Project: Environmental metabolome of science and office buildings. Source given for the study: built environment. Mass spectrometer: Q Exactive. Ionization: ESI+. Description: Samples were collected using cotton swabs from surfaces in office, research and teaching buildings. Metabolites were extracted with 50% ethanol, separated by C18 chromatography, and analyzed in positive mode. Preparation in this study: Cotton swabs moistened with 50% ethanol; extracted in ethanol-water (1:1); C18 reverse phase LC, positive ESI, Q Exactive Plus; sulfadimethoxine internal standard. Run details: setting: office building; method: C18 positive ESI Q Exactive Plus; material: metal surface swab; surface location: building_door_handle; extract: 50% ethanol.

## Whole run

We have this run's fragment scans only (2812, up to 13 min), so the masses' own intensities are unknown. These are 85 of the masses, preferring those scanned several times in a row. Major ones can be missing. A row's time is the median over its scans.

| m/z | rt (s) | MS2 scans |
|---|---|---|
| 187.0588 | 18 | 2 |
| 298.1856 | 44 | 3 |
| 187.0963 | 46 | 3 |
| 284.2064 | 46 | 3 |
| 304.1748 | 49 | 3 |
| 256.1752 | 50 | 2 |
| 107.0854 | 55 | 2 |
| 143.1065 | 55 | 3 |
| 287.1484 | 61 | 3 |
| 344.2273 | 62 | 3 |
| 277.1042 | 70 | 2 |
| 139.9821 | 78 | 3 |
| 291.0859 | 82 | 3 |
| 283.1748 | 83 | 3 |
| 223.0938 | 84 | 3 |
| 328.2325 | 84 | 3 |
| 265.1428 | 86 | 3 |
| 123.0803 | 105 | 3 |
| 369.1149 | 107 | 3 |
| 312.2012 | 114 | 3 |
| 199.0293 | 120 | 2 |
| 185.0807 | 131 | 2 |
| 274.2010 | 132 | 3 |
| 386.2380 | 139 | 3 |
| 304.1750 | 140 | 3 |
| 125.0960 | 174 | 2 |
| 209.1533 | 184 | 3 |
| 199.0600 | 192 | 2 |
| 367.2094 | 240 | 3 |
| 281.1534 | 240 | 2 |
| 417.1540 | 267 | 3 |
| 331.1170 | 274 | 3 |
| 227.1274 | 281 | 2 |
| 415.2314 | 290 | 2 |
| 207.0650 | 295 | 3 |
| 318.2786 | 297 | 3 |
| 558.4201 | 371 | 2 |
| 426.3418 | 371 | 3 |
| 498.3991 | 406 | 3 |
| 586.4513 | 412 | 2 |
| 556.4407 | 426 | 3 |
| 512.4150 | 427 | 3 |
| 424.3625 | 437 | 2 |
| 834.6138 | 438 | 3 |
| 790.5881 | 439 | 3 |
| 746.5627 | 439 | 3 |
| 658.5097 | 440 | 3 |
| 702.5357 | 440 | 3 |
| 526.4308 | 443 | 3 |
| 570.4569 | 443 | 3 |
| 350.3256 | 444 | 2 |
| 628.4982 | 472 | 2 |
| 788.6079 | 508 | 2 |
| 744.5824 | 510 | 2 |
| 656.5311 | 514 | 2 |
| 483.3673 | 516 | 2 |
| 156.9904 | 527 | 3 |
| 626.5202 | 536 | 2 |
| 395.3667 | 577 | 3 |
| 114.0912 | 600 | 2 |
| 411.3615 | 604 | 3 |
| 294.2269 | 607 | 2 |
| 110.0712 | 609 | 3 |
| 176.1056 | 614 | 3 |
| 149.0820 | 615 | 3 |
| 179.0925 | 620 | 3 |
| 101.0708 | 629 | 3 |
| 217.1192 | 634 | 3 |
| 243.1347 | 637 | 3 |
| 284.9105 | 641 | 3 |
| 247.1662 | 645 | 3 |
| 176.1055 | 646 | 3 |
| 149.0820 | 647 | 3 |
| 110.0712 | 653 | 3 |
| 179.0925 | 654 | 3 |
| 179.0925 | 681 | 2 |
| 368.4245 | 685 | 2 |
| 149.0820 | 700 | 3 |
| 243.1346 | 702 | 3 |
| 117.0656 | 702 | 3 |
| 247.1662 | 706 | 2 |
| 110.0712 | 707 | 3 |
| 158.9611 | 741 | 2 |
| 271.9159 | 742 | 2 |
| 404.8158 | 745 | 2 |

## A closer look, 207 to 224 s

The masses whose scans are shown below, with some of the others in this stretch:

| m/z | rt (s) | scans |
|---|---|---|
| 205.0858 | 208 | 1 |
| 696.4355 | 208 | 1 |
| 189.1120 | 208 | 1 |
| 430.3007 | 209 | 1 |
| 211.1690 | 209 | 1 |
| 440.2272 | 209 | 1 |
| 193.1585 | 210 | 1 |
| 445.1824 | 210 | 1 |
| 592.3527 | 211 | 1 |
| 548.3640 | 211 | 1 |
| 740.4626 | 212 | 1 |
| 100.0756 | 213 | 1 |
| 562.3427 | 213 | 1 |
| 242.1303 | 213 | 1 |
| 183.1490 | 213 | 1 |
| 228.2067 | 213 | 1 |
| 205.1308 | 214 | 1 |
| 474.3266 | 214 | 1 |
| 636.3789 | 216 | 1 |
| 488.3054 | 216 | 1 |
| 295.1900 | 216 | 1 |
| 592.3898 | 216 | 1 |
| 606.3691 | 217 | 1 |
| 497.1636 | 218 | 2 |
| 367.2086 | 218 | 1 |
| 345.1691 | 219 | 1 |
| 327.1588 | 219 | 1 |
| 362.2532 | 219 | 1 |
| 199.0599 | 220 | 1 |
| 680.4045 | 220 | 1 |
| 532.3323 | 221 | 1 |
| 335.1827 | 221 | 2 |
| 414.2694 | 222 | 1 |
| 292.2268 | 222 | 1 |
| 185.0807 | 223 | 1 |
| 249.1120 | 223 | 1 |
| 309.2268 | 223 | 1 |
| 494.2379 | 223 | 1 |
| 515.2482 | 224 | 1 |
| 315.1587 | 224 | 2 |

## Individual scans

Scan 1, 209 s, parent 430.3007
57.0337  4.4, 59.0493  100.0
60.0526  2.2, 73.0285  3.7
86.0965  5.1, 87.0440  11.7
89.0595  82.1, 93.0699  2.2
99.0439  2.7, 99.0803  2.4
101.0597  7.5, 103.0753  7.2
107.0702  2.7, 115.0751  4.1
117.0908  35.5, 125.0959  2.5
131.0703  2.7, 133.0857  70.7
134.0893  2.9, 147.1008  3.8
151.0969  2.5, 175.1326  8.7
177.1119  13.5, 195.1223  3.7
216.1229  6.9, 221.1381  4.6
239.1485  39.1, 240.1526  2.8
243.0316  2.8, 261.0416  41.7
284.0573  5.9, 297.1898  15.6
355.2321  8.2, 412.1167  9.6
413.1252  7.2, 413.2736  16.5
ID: C19H44NO9+; most likely C19H40O9 as [M+NH4]+. No structure assigned. Estimated probability 0.89. Likely class: Organooxygen compounds.
Ranked candidates for C19H40O9 [M+NH4]+: CC(CO)OCC(C)OCC(C)OCCOCCOCCOCCOCCO (in silico) 0.15; not listed 0.85
Peak assignments: 413.2736 = C19H41O9+ (NH3 lost); 355.2321 = C16H35O8+ (C3H9NO lost); 297.1898 = C13H29O7+ (C6H15NO2 lost); 239.1485 = C10H23O6+ (C9H21NO3 lost); 221.1381 = C10H21O5+; 216.1229 = C10H18NO4+; 177.1119 = C8H17O4+; 175.1326 = C9H19O3+; 133.0857 = C6H13O3+; 117.0908 = C6H13O2+; 115.0751 = C6H11O2+; 103.0753 = C5H11O2+; 101.0597 = C5H9O2+; 89.0595 = C4H9O2+; 87.0440 = C4H7O2+; 59.0493 = C3H7O+; 57.0337 = C3H5O+

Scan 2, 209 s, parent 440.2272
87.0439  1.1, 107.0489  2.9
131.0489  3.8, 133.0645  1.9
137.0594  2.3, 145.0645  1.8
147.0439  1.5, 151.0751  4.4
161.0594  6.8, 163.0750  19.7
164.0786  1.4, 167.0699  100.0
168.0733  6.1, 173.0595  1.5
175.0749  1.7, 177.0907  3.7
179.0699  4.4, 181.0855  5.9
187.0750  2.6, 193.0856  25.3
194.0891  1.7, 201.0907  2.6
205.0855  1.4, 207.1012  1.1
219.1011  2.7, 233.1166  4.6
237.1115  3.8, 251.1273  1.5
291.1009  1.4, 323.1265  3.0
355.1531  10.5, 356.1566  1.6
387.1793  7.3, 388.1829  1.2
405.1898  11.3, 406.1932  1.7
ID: Tentatively 5,5'-Dimethoxysecoisolariciresinol, COc1cc(CC(CO)C(CO)Cc2cc(OC)c(O)c(OC)c2)cc(OC)c1O (C22H30O8, [M+NH4]+). Estimated probability 0.54.
Ranked candidates for C22H30O8 [M+NH4]+: 5,5'-Dimethoxysecoisolariciresinol, COc1cc(CC(CO)C(CO)Cc2cc(OC)c(O)c(OC)c2)cc(OC)c1O 0.54; not listed 0.46
Peak assignments: 405.1898 = C22H29O7+ (H2O + NH3 lost); 387.1793 = C22H27O6+ (2 H2O + NH3 lost); 355.1531 = C21H23O5+; 233.1166 = C14H17O3+; 193.0856 = C11H13O3+; 181.0855 = C10H13O3+; 179.0699 = C10H11O3+; 167.0699 = C9H11O3+; 163.0750 = C10H11O2+; 161.0594 = C10H9O2+; 151.0751 = C9H11O2+

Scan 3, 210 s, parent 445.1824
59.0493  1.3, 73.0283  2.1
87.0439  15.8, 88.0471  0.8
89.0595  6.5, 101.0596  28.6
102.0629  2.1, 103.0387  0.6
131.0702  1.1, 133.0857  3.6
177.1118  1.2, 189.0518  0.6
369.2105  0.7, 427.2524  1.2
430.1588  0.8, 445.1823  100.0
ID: Appears at about the same time as scan 2, and together they fit one molecule, C22H30O8, as [M+NH4]+ there and [M+Na]+ here. That would make the ion C22H30NaO8+.
Ranked candidates for C22H30O8 [M+Na]+: 5,5'-Dimethoxysecoisolariciresinol, COc1cc(CC(CO)C(CO)Cc2cc(OC)c(O)c(OC)c2)cc(OC)c1O 0.39; not listed 0.61
Peak assignments: 445.1823 = C22H30NaO8+ (precursor); 177.1118 = C8H17O4+; 133.0857 = C6H13O3+; 101.0596 = C5H9O2+; 89.0595 = C4H9O2+; 87.0439 = C4H7O2+; 73.0283 = C3H5O2+; 59.0493 = C3H7O+

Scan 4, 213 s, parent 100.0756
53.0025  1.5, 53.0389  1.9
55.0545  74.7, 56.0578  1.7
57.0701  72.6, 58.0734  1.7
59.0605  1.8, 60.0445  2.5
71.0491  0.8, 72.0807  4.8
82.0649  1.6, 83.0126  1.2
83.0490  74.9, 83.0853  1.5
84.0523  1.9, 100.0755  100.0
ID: Ion formula C5H10NO+; adduct and structure open. Estimated probability 1.00.
Peak assignments: 100.0755 = C5H10NO+ (precursor); 83.0490 = C5H7O+ (NH3 lost); 72.0807 = C4H10N+ (CO lost); 57.0701 = C4H9+ (HNCO lost); 55.0545 = C4H7+ (CH3NO lost)

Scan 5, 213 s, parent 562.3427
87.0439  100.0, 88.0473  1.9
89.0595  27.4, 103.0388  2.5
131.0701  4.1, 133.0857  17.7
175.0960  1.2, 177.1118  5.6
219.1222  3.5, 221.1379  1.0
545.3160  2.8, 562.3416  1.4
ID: C24H52NO13+; most likely C24H48O13 as [M+NH4]+. No structure assigned. Estimated probability 1.00.
Ranked candidates for C24H48O13 [M+NH4]+: CC(=O)OCCOCCOCCOCCOCCOCCOCCOCCOCCOCCOCCO (in silico) 0.22; not listed 0.78
Peak assignments: 562.3416 = C24H52NO13+ (precursor); 177.1118 = C8H17O4+; 133.0857 = C6H13O3+; 131.0701 = C6H11O3+; 89.0595 = C4H9O2+; 87.0439 = C4H7O2+

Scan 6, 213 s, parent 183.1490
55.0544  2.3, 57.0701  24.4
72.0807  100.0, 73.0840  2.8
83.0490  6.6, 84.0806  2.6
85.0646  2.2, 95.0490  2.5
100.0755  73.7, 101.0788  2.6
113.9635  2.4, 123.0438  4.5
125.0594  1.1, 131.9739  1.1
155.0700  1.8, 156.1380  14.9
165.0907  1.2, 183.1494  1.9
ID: Ion formula C10H19N2O+; adduct and structure open. Estimated probability 1.00.
Peak assignments: 183.1494 = C10H19N2O+ (precursor); 156.1380 = C9H18NO+ (HCN lost); 100.0755 = C5H10NO+ (C5H9N lost); 83.0490 = C5H7O+ (C5H12N2 lost); 72.0807 = C4H10N+ (C6H9NO lost); 57.0701 = C4H9+ (C6H10N2O lost)

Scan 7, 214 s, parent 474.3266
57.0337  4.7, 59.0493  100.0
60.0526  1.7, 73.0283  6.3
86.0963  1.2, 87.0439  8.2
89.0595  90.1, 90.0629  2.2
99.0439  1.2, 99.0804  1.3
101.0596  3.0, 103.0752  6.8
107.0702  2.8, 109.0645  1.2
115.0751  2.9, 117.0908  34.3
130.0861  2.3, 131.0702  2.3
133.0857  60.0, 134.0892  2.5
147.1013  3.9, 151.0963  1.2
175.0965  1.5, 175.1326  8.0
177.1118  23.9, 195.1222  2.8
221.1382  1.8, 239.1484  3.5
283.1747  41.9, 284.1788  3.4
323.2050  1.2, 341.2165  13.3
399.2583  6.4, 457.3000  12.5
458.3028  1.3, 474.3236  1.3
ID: C21H48NO10+; most likely C21H44O10 as [M+NH4]+. No structure assigned. Estimated probability 0.91.
Ranked candidates for C21H44O10 [M+NH4]+: CC(CO)OCC(C)OCC(C)OCCOCCOCCOCCOCCOCCO (in silico) 0.12; CC(O)COC(C)COC(C)COCCOCCOCCOCCOCCOCCO (in silico) 0.04; not listed 0.84
Peak assignments: 474.3236 = C21H48NO10+ (precursor); 457.3000 = C21H45O10+ (NH3 lost); 399.2583 = C18H39O9+ (C3H9NO lost); 341.2165 = C15H33O8+ (C6H15NO2 lost); 283.1747 = C12H27O7+ (C9H21NO3 lost); 177.1118 = C8H17O4+; 175.1326 = C9H19O3+; 133.0857 = C6H13O3+; 117.0908 = C6H13O2+; 103.0752 = C5H11O2+; 89.0595 = C4H9O2+; 87.0439 = C4H7O2+; 73.0283 = C3H5O2+; 59.0493 = C3H7O+; 57.0337 = C3H5O+

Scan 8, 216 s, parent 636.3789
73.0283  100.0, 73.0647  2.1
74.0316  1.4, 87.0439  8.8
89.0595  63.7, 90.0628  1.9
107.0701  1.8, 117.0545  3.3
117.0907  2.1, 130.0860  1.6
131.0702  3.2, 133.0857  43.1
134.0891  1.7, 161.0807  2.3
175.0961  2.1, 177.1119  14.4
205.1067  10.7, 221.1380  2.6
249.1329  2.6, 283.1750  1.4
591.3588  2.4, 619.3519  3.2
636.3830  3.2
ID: C27H58NO15+; most likely C27H54O15 as [M+NH4]+. No structure assigned. Estimated probability 0.98.
Ranked candidates for C27H54O15 [M+NH4]+: O=C(O)CCOCCOCCOCCOCCOCCOCCOCCOCCOCCOCCOCCOCCO 0.16; O=COCCOCCOCCOCCOCCOCCOCCOCCOCCOCCOCCOCCOCCO (in silico) 0.11; COC(=O)COCCOCCOCCOCCOCCOCCOCCOCCOCCOCCOCCOCCO 0.07; not listed 0.66
Peak assignments: 636.3830 = C27H58NO15+ (precursor); 205.1067 = C9H17O5+; 177.1119 = C8H17O4+; 133.0857 = C6H13O3+; 89.0595 = C4H9O2+; 87.0439 = C4H7O2+; 73.0283 = C3H5O2+

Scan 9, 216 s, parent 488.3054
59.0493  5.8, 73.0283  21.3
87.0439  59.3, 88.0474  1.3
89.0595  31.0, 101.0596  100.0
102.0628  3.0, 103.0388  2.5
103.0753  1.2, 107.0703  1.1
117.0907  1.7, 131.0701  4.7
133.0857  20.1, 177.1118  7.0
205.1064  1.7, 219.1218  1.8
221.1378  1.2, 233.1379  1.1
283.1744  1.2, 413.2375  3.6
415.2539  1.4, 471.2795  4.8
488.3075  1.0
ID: C21H46NO11+; most likely C21H42O11 as [M+NH4]+. No structure assigned. Estimated probability 0.93.
Peak assignments: 488.3075 = C21H46NO11+ (precursor); 471.2795 = C21H43O11+ (NH3 lost); 177.1118 = C8H17O4+; 133.0857 = C6H13O3+; 131.0701 = C6H11O3+; 101.0596 = C5H9O2+; 89.0595 = C4H9O2+; 87.0439 = C4H7O2+; 73.0283 = C3H5O2+; 59.0493 = C3H7O+

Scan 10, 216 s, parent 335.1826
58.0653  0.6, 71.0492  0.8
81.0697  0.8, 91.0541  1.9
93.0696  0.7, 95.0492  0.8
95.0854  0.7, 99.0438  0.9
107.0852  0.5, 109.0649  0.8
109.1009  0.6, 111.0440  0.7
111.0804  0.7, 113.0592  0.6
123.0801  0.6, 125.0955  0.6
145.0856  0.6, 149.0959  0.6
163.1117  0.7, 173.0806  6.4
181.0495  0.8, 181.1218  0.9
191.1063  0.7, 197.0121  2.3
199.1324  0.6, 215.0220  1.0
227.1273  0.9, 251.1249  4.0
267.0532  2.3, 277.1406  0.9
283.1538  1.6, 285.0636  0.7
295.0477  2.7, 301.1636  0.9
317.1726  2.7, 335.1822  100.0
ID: C17H28NaO5+; most likely C17H28O5 as [M+Na]+. No structure assigned. Estimated probability 0.80.
Peak assignments: 335.1822 = C17H28NaO5+ (precursor); 317.1726 = C17H26NaO4+ (H2O lost); 283.1538 = C15H23O5+ (C2H5Na lost); 277.1406 = C14H22NaO4+ (C3H6O lost); 251.1249 = C12H20NaO4+ (C5H8O lost); 227.1273 = C12H19O4+ (C5H9NaO lost); 199.1324 = C11H19O3+ (C6H9NaO2 lost); 191.1063 = C12H15O2+; 181.1218 = C11H17O2+ (C6H11NaO3 lost); 181.0495 = C9H9O4+; 173.0806 = C8H13O4+ (C9H15NaO lost); 163.1117 = C11H15O+ (C6H13NaO4 lost); 149.0959 = C10H13O+ (C7H15NaO4 lost); 145.0856 = C7H13O3+ (C10H15NaO2 lost); 125.0955 = C8H13O+; 123.0801 = C8H11O+; 113.0592 = C6H9O2+; 111.0804 = C7H11O+; 111.0440 = C6H7O2+; 109.1009 = C8H13+; 109.0649 = C7H9O+; 107.0852 = C8H11+; 99.0438 = C5H7O2+; 95.0854 = C7H11+; 95.0492 = C6H7O+; 93.0696 = C7H9+; 91.0541 = C7H7+; 81.0697 = C6H9+; 71.0492 = C4H7O+

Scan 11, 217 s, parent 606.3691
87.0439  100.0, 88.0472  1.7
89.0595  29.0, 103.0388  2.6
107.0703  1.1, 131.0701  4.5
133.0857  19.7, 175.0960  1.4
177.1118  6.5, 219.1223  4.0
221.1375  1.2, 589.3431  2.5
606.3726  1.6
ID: C26H56NO14+; most likely C26H52O14 as [M+NH4]+. No structure assigned. Estimated probability 1.00. Likely class: Carboxylic acids and derivatives.
Ranked candidates for C26H52O14 [M+NH4]+: CC(=O)OCCOCCOCCOCCOCCOCCOCCOCCOCCOCCOCCOCCO (in silico) 0.23; not listed 0.77
Peak assignments: 606.3726 = C26H56NO14+ (precursor); 219.1223 = C10H19O5+; 177.1118 = C8H17O4+; 133.0857 = C6H13O3+; 131.0701 = C6H11O3+; 89.0595 = C4H9O2+; 87.0439 = C4H7O2+

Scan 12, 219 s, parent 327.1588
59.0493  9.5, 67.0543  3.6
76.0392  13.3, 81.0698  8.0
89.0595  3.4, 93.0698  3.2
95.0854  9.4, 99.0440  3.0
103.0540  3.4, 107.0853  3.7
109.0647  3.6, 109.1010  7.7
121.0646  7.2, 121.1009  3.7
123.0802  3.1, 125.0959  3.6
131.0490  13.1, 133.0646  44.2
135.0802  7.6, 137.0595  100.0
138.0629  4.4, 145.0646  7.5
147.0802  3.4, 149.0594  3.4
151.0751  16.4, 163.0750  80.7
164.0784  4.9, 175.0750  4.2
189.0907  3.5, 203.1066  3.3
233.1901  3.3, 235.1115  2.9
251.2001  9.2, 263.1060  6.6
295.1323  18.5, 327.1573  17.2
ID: Ion formula C20H23O4+; adduct and structure open. Estimated probability 1.00.
Peak assignments: 327.1573 = C20H23O4+ (precursor); 295.1323 = C19H19O3+ (CH4O lost); 263.1060 = C18H15O2+; 175.0750 = C11H11O2+ (C9H12O2 lost); 163.0750 = C10H11O2+ (C10H12O2 lost); 151.0751 = C9H11O2+ (C11H12O2 lost); 145.0646 = C10H9O+ (C10H14O3 lost); 137.0595 = C8H9O2+ (C12H14O2 lost); 135.0802 = C9H11O+ (C11H12O3 lost); 133.0646 = C9H9O+ (C11H14O3 lost); 131.0490 = C9H7O+ (C11H16O3 lost); 121.0646 = C8H9O+; 109.1010 = C8H13+; 95.0854 = C7H11+; 81.0698 = C6H9+; 59.0493 = C3H7O+

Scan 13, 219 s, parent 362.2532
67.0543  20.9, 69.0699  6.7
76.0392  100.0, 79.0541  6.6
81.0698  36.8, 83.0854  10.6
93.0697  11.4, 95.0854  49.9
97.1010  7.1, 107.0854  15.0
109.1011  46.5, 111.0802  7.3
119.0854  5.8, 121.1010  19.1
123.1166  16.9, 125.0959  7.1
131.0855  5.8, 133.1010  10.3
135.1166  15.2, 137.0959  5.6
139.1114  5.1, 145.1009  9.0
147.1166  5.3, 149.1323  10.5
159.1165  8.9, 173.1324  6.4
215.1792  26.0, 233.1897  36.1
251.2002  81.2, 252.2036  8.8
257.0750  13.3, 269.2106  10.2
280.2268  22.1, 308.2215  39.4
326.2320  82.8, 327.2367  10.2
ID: C18H36NO6+; most likely C18H35NO6 as [M+H]+. No structure assigned. Estimated probability 0.99.
Ranked candidates for C18H35NO6 [M+H]+: O=C(O)CNC(=O)CCCCCCCC(O)C(O)CCCCCCO (in silico) 0.16; not listed 0.84
Peak assignments: 326.2320 = C18H32NO4+ (2 H2O lost); 308.2215 = C18H30NO3+ (3 H2O lost); 280.2268 = C17H30NO2+; 269.2106 = C16H29O3+ (C2H7NO3 lost); 251.2002 = C16H27O2+; 233.1897 = C16H25O+; 215.1792 = C16H23+; 173.1324 = C13H17+; 159.1165 = C12H15+; 149.1323 = C11H17+; 147.1166 = C11H15+; 145.1009 = C11H13+; 139.1114 = C9H15O+; 137.0959 = C9H13O+; 135.1166 = C10H15+; 133.1010 = C10H13+; 131.0855 = C10H11+; 125.0959 = C8H13O+; 123.1166 = C9H15+; 121.1010 = C9H13+; 119.0854 = C9H11+; 111.0802 = C7H11O+; 109.1011 = C8H13+; 107.0854 = C8H11+; 97.1010 = C7H13+; 95.0854 = C7H11+; 93.0697 = C7H9+; 83.0854 = C6H11+; 81.0698 = C6H9+; 79.0541 = C6H7+; 76.0392 = C2H6NO2+; 69.0699 = C5H9+; 67.0543 = C5H7+

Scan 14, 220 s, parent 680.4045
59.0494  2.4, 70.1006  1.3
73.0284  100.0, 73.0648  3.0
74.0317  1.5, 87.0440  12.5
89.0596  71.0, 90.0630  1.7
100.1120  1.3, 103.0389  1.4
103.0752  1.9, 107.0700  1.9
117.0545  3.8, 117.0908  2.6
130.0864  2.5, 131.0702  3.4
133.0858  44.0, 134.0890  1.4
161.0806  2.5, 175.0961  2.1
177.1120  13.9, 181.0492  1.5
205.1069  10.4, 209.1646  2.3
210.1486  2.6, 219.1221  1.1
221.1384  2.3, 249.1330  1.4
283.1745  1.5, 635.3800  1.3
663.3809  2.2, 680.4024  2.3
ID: C29H62NO16+; most likely C29H58O16 as [M+NH4]+. No structure assigned. Estimated probability 0.91.
Ranked candidates for C29H58O16 [M+NH4]+: O=COCCOCCOCCOCCOCCOCCOCCOCCOCCOCCOCCOCCOCCOCCO (in silico) 0.18; O=C(O)CCOCCOCCOCCOCCOCCOCCOCCOCCOCCOCCOCCOCCOCCO 0.07; COC(=O)COCCOCCOCCOCCOCCOCCOCCOCCOCCOCCOCCOCCOCCO 0.04; not listed 0.71
Peak assignments: 680.4024 = C29H62NO16+ (precursor); 205.1069 = C9H17O5+; 177.1120 = C8H17O4+; 133.0858 = C6H13O3+; 89.0596 = C4H9O2+; 87.0440 = C4H7O2+; 73.0284 = C3H5O2+

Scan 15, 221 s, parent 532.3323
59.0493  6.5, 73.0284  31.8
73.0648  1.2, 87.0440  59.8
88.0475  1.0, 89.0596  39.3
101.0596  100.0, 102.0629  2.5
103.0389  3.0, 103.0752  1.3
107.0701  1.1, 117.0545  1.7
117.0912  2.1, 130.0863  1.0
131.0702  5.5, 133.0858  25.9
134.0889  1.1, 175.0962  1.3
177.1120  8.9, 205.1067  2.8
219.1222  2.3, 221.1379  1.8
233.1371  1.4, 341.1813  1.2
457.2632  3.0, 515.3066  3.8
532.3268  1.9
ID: C23H50NO12+; most likely C23H46O12 as [M+NH4]+. No structure assigned. Estimated probability 0.92.
Ranked candidates for C23H46O12 [M+NH4]+: COC(=O)CCCOCCOCCOCCOCCOCCOCCOCCOCCOCCO (in silico) 0.04; CCOC(=O)CCOCCOCCOCCOCCOCCOCCOCCOCCOCCO 0.04; OCCOCCOCCOCCOCCOCCOCCOCCOCCOCCOCC1CO1 0.03; not listed 0.89
Peak assignments: 532.3268 = C23H50NO12+ (precursor); 177.1120 = C8H17O4+; 133.0858 = C6H13O3+; 131.0702 = C6H11O3+; 101.0596 = C5H9O2+; 89.0596 = C4H9O2+; 87.0440 = C4H7O2+; 73.0284 = C3H5O2+; 59.0493 = C3H7O+

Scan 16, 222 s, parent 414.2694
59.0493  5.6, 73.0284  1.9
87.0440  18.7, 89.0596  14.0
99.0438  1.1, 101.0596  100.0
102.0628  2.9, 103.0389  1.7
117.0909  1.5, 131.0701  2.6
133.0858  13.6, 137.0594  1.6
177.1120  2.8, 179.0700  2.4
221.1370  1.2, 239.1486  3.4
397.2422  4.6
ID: C18H40NO9+; most likely C18H36O9 as [M+NH4]+. No structure assigned. Estimated probability 0.97.
Peak assignments: 397.2422 = C18H37O9+ (NH3 lost); 133.0858 = C6H13O3+; 101.0596 = C5H9O2+; 89.0596 = C4H9O2+; 87.0440 = C4H7O2+; 59.0493 = C3H7O+

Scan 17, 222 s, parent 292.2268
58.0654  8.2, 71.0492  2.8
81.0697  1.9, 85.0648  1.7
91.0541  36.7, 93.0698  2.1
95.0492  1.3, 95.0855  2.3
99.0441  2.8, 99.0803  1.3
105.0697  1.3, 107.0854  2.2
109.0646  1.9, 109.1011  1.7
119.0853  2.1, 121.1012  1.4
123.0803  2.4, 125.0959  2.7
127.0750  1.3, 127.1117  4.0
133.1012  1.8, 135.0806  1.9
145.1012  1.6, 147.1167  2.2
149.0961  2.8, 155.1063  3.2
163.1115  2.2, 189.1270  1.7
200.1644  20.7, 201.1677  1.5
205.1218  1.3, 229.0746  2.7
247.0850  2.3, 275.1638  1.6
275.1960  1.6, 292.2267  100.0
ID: C18H30NO2+; most likely C18H30NO2 as [M]+. No structure assigned. A better scan would help confirm this. Estimated probability 0.78.
Ranked candidates for C18H30NO2 [M]+: C[N+](C)(CCCCCCCCC(=O)O)Cc1ccccc1 (in silico) 0.17; not listed 0.83
Peak assignments: 292.2267 = C18H30NO2+ (precursor); 200.1644 = C11H22NO2+ (C7H8 lost); 189.1270 = C13H17O+ (C5H13NO lost); 163.1115 = C11H15O+ (C7H15NO lost); 155.1063 = C9H15O2+ (C9H15N lost); 149.0961 = C10H13O+ (C8H17NO lost); 147.1167 = C11H15+ (C7H15NO2 lost); 145.1012 = C11H13+ (C7H17NO2 lost); 135.0806 = C9H11O+ (C9H19NO lost); 133.1012 = C10H13+ (C8H17NO2 lost); 127.1117 = C8H15O+ (C10H15NO lost); 125.0959 = C8H13O+ (C10H17NO lost); 123.0803 = C8H11O+ (C10H19NO lost); 119.0853 = C9H11+ (C9H19NO2 lost); 109.1011 = C8H13+ (C10H17NO2 lost); 109.0646 = C7H9O+ (C11H21NO lost); 107.0854 = C8H11+ (C10H19NO2 lost); 99.0441 = C5H7O2+ (C13H23N lost); 95.0855 = C7H11+ (C11H19NO2 lost); 93.0698 = C7H9+ (C11H21NO2 lost); 91.0541 = C7H7+; 85.0648 = C5H9O+; 81.0697 = C6H9+; 71.0492 = C4H7O+; 58.0654 = C3H8N+

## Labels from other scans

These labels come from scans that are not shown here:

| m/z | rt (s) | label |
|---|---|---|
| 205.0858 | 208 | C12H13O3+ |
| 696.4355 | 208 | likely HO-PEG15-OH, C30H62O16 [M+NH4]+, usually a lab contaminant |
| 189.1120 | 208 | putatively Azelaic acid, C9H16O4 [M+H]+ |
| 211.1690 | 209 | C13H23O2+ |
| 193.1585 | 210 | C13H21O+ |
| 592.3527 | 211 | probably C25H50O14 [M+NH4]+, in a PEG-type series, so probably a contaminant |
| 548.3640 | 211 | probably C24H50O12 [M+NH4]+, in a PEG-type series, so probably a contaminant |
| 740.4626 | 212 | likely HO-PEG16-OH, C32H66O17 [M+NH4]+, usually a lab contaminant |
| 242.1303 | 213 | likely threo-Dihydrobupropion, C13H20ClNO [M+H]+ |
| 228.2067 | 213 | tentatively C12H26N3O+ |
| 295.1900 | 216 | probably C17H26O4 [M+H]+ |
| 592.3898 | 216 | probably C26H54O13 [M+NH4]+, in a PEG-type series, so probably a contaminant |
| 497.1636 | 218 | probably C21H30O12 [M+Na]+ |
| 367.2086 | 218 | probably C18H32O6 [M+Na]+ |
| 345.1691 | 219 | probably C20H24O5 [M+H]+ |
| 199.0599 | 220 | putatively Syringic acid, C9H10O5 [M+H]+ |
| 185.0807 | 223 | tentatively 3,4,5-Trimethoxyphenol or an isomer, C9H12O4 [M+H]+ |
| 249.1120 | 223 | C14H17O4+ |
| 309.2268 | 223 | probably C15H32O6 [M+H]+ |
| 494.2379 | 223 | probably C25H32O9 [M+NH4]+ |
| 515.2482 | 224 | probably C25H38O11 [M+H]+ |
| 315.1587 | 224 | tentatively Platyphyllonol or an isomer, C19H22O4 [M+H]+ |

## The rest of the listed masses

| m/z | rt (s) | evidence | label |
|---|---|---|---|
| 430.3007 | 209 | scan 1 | probably C19H40O9 [M+NH4]+ |
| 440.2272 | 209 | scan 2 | tentatively 5,5'-Dimethoxysecoisolariciresinol, C22H30O8 [M+NH4]+ |
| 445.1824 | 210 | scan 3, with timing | probably [M+Na]+ of the molecule that gives 440.2272 (tentatively 5,5'-Dimethoxysecoisolariciresinol) |
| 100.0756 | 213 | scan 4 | C5H10NO+ |
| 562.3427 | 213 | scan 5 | probably C24H48O13 [M+NH4]+, in a PEG-type series, so probably a contaminant |
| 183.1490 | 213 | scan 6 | C10H19N2O+ |
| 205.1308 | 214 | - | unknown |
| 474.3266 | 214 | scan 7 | probably C21H44O10 [M+NH4]+ |
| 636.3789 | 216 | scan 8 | probably C27H54O15 [M+NH4]+, in a PEG-type series, so probably a contaminant |
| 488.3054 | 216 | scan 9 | probably C21H42O11 [M+NH4]+ |
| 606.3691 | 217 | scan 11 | probably C26H52O14 [M+NH4]+, in a PEG-type series, so probably a contaminant |
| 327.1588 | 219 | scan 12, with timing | probably [M+H-H2O]+ of the molecule that gives 345.1691 (C20H24O5) |
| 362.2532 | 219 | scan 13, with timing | probably [M+NH4]+ of the molecule that gives 367.2086 (C18H32O6) |
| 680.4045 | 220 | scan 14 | probably C29H58O16 [M+NH4]+, in a PEG-type series, so probably a contaminant |
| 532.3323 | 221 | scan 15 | probably C23H46O12 [M+NH4]+ |
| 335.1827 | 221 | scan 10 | probably C17H28O5 [M+Na]+ |
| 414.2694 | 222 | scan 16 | probably C18H36O9 [M+NH4]+ |
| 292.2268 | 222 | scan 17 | probably C18H30NO2 [M]+ |

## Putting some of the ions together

- At 209 s, 2 masses probably come from one molecule, tentatively 5,5'-Dimethoxysecoisolariciresinol (C22H30O8): 440.2272 [M+NH4]+ and 445.1824 [M+Na]+.
- At 218 s, 2 masses probably come from one molecule, C18H32O6: 367.2086 [M+Na]+ and 362.2532 [M+NH4]+.
- At 219 s, 2 masses probably come from one molecule, C20H24O5: 345.1691 [M+H]+ and 327.1588 [M+H-H2O]+.